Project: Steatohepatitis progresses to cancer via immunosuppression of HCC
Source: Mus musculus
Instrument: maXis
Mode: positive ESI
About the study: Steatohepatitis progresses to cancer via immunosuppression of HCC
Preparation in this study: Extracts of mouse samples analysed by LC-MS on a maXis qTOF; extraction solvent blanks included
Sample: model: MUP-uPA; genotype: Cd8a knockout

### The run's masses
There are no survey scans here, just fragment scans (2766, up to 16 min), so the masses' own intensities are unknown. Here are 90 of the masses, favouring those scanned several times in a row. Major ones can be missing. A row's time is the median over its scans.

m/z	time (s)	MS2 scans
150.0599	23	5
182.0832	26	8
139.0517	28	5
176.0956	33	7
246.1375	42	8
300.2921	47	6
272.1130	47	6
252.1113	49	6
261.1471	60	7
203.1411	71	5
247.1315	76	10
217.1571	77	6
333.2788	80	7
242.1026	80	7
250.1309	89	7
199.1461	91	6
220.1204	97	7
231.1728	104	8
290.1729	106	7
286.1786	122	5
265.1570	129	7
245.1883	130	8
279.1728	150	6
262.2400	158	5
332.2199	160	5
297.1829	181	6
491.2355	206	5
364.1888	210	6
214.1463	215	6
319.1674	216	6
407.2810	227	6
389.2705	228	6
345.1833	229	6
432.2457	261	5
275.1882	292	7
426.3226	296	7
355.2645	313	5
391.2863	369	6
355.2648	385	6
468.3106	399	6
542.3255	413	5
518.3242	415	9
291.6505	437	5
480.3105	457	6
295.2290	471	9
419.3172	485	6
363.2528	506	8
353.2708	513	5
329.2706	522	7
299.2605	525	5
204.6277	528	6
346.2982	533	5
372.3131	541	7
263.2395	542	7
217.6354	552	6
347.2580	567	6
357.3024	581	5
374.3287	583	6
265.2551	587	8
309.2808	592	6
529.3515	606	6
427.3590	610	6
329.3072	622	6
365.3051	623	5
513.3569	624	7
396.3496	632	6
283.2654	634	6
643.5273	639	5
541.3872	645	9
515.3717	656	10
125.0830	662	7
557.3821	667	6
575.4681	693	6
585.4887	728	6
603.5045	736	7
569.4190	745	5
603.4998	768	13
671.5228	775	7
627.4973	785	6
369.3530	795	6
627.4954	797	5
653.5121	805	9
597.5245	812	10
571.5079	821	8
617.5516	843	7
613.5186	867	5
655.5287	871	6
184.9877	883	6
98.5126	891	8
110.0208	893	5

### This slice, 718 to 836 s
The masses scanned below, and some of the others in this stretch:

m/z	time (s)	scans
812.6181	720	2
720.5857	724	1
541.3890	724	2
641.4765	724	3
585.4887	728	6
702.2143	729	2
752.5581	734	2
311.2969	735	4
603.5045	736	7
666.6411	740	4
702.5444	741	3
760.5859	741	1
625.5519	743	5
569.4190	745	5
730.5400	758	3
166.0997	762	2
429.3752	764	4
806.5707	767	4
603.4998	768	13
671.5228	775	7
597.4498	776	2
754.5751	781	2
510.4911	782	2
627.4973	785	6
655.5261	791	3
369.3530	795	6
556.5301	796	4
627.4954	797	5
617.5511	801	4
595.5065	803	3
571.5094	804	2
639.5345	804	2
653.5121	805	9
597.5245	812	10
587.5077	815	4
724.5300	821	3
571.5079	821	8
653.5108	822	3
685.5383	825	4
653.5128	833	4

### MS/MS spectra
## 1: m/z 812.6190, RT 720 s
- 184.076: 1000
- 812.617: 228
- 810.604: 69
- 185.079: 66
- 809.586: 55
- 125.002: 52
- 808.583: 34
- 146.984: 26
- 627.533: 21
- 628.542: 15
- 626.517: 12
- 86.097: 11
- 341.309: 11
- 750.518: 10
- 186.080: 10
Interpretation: [M+H]+ of PC 38:3, C46H86NO8P.
Peak formulas, by exact mass: 812.617 C46H87NO8P+ (precursor); 125.002 C2H6O4P+

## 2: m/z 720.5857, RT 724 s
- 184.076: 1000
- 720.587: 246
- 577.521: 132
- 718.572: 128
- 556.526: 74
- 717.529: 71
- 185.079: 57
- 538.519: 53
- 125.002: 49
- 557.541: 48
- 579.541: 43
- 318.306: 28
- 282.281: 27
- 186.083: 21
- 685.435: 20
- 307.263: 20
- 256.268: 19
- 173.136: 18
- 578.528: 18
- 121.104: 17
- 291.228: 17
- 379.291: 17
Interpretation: Likely the lipid PC O-32:1 (C40H80NO7P, [M+H]+). What was isolated is the M+2 isotope of that ion.

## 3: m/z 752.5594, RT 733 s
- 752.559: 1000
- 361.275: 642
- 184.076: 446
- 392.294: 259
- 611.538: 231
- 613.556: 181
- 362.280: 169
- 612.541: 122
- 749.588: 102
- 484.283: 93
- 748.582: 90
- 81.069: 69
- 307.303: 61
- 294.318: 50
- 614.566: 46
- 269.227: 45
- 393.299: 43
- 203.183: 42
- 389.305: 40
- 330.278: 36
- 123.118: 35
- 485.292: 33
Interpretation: Ion formula C43H79NO7P+; adduct and structure open. Likely class: Glycerophospholipids.
Peak formulas, by exact mass: 752.559 C43H79NO7P+ (precursor); 612.541 C40H70NO3+; 484.283 C25H43NO6P+; 389.305 C25H41O3+; 361.275 C23H37O3+; 307.303 C21H39O+; 294.318 C20H40N+; 269.227 C20H29+; 203.183 C15H23+; 123.118 C9H15+; 81.069 C6H9+

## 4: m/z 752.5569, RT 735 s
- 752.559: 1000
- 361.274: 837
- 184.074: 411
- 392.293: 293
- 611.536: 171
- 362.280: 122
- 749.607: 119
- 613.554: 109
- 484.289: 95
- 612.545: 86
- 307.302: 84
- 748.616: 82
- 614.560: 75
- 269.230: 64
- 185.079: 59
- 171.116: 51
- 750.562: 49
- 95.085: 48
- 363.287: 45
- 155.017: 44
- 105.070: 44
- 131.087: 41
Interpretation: Ion formula C43H79NO7P+; adduct and structure open. Likely class: Glycerophospholipids.
Peak formulas, by exact mass: 752.559 C43H79NO7P+ (precursor); 484.289 C25H43NO6P+; 361.274 C23H37O3+; 307.302 C21H39O+; 269.230 C20H29+; 184.074 C5H15NO4P+; 171.116 C13H15+; 131.087 C10H11+; 105.070 C8H9+; 95.085 C7H11+

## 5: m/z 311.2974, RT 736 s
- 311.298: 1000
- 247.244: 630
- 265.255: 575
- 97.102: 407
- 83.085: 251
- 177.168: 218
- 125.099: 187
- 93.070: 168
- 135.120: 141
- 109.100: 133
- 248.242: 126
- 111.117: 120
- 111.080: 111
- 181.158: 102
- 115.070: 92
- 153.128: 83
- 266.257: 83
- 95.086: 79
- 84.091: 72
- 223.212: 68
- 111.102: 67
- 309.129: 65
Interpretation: Ion C20H39O2+, likely [M+H]+ of C20H38O2; structure open.
Peak formulas, by exact mass: 311.298 C20H39O2+ (precursor); 265.255 C18H33O+ (C2H6O lost); 247.244 C18H31+; 181.158 C12H21O+; 153.128 C10H17O+; 111.117 C8H15+; 111.080 C7H11O+; 109.100 C8H13+; 97.102 C7H13+; 95.086 C7H11+; 93.070 C7H9+; 83.085 C6H11+

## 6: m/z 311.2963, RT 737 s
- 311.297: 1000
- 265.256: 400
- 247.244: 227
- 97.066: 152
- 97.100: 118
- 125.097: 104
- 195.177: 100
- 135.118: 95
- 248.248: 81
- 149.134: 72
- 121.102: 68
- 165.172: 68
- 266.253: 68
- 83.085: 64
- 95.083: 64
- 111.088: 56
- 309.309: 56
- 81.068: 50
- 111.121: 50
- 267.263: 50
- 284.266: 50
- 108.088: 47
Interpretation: Ion C20H39O2+, likely [M+H]+ of C20H38O2; structure open. Likely class: Fatty Acyls.
Peak formulas, by exact mass: 311.297 C20H39O2+ (precursor); 265.256 C18H33O+ (C2H6O lost); 247.244 C18H31+; 195.177 C13H23O+; 149.134 C11H17+; 135.118 C10H15+; 125.097 C8H13O+; 121.102 C9H13+; 97.100 C7H13+; 97.066 C6H9O+; 83.085 C6H11+

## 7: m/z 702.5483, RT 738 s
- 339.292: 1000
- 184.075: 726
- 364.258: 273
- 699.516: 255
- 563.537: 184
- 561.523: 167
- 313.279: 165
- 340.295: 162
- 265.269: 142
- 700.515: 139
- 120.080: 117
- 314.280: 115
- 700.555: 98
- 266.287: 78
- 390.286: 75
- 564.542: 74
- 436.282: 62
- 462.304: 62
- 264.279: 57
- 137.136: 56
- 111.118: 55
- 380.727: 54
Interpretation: Best ion formula, uncertain: C39H77NO7P+. Likely class: Glycerophospholipids.
Peak formulas, by exact mass: 462.304 C23H45NO6P+; 436.282 C21H43NO6P+; 339.292 C21H39O3+; 266.287 C18H36N+; 120.080 C8H10N+; 111.118 C8H15+

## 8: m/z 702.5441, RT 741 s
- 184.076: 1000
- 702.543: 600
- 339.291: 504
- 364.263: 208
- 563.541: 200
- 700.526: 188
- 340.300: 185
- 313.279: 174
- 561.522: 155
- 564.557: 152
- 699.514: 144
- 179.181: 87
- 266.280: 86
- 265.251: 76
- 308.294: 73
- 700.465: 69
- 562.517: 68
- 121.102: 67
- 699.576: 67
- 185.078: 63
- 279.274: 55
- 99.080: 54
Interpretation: Ion formula C39H77NO7P+; adduct and structure open. Likely class: Glycerophospholipids.
Peak formulas, by exact mass: 702.543 C39H77NO7P+ (precursor); 339.291 C21H39O3+; 308.294 C20H38NO+; 179.181 C13H23+; 121.102 C9H13+; 99.080 C6H11O+

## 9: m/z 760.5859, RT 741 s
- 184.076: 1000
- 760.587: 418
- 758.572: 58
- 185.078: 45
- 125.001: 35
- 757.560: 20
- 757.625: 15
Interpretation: Lipid: PC 34:1 (C42H82NO8P, [M+H]+).

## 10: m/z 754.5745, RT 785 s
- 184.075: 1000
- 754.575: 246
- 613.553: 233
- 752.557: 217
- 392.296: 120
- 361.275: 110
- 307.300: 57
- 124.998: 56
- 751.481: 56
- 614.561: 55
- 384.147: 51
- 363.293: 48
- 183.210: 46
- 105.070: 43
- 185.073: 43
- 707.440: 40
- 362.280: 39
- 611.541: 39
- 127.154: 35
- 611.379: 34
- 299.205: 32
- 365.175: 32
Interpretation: Best ion formula, uncertain: C43H81NO7P+.
Peak formulas, by exact mass: 754.575 C43H81NO7P+ (precursor); 363.293 C23H39O3+; 361.275 C23H37O3+; 307.300 C21H39O+; 183.210 C13H27+; 105.070 C8H9+

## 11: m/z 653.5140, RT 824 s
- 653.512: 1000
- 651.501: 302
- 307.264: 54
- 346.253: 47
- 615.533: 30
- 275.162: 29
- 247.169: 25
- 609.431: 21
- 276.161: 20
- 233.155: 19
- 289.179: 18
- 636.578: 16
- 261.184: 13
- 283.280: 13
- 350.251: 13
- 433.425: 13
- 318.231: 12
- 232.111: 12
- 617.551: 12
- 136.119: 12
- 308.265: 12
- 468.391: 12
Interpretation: Best ion formula, uncertain: C40H70NaO5+. This ion alone may not settle the call.

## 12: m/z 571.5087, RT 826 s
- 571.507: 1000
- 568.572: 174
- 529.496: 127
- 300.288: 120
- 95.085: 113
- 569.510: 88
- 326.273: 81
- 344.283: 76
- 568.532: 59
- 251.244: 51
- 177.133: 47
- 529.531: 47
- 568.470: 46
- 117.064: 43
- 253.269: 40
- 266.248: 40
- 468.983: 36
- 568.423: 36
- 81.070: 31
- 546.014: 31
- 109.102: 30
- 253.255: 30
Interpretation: Precursor loses C2H2O to 529.496.

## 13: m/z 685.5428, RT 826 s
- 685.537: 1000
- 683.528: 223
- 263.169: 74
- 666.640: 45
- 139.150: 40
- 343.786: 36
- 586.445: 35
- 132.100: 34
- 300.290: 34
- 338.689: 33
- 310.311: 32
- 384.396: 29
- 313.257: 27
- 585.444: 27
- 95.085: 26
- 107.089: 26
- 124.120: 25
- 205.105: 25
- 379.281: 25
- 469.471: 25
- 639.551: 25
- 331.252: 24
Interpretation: By mass alone: 139.150 C10H19+.

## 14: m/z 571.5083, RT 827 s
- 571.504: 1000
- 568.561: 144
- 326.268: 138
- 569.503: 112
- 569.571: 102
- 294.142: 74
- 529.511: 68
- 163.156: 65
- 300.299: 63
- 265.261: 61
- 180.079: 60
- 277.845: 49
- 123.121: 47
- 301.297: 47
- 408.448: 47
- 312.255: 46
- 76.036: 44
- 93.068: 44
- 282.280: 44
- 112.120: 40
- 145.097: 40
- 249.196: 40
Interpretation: By mass alone: 163.156 C6H19N4O+, 145.097 C6H13N2O2+.

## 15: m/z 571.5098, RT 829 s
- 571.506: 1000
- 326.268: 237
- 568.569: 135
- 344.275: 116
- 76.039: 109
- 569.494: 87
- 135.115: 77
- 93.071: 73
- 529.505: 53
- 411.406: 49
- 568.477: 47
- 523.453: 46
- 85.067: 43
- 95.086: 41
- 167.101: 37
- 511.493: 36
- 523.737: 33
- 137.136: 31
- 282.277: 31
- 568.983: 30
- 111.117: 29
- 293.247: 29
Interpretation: Best ion formula, uncertain: C36H68NaO3+. This ion alone may not settle the call.

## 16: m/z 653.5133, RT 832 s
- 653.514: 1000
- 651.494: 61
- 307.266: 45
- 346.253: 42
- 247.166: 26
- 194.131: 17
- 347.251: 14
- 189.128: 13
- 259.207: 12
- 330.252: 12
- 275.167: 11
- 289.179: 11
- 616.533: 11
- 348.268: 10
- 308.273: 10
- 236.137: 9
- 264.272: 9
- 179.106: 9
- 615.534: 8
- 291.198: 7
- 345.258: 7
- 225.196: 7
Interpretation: Best ion formula, uncertain: C40H70NaO5+. This ion alone may not settle the call.
Peak formulas, by exact mass: 653.514 C40H70NaO5+ (precursor); 275.167 C17H23O3+; 247.166 C14H24NaO2+

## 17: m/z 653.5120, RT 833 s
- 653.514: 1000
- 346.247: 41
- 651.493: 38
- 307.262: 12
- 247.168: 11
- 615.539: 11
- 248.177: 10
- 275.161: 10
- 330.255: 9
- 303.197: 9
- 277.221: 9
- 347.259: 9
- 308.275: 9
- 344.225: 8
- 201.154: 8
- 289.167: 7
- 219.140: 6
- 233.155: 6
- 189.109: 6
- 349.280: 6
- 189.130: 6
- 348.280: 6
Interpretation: Best ion formula, uncertain: C40H70NaO5+. This ion alone may not settle the call.
Peak formulas, by exact mass: 653.514 C40H70NaO5+ (precursor); 349.280 C22H37O3+; 277.221 C18H29O2+; 275.161 C15H24NaO3+; 219.140 C14H19O2+; 189.130 C13H17O+

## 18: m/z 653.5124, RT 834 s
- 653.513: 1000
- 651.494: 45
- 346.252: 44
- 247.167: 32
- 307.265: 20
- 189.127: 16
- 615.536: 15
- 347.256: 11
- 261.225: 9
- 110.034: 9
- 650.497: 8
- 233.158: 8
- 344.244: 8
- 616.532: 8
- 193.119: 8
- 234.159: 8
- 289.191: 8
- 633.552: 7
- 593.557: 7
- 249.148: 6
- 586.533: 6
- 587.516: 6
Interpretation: Best ion formula, uncertain: C40H70NaO5+. This ion alone may not settle the call.
Peak formulas, by exact mass: 653.513 C40H70NaO5+ (precursor); 261.225 C18H29O+; 247.167 C14H24NaO2+; 233.158 C15H21O2+; 193.119 C10H18NaO2+

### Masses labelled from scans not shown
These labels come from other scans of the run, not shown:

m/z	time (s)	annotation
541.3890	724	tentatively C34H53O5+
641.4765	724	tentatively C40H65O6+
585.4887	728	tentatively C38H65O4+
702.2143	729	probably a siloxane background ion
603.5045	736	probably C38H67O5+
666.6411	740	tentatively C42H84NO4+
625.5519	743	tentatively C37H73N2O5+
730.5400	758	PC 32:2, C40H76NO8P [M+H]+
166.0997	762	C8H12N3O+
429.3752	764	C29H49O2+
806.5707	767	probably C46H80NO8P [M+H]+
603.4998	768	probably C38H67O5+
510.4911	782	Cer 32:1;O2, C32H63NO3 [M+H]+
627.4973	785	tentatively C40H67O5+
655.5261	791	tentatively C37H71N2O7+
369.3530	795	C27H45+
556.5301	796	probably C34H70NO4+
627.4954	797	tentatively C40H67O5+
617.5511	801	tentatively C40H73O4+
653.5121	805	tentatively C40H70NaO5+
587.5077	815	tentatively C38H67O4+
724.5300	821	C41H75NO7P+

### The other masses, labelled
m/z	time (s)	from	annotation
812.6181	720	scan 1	PC 38:3, C46H86NO8P [M+H]+
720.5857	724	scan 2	perhaps an isotope peak of C40H81NO7P+
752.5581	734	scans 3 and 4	C43H79NO7P+
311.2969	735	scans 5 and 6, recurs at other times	probably C20H38O2 [M+H]+ (perhaps background, or a peak's tail)
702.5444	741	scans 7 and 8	tentatively C39H77NO7P+
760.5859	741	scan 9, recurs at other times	PC 34:1, C42H82NO8P [M+H]+ (perhaps background, or a peak's tail)
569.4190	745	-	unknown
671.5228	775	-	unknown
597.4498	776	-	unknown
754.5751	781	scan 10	tentatively C43H81NO7P+
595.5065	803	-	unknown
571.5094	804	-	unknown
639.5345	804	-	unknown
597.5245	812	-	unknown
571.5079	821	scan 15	tentatively C36H68NaO3+
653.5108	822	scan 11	tentatively C40H70NaO5+
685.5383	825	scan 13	unknown
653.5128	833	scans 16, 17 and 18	tentatively C40H70NaO5+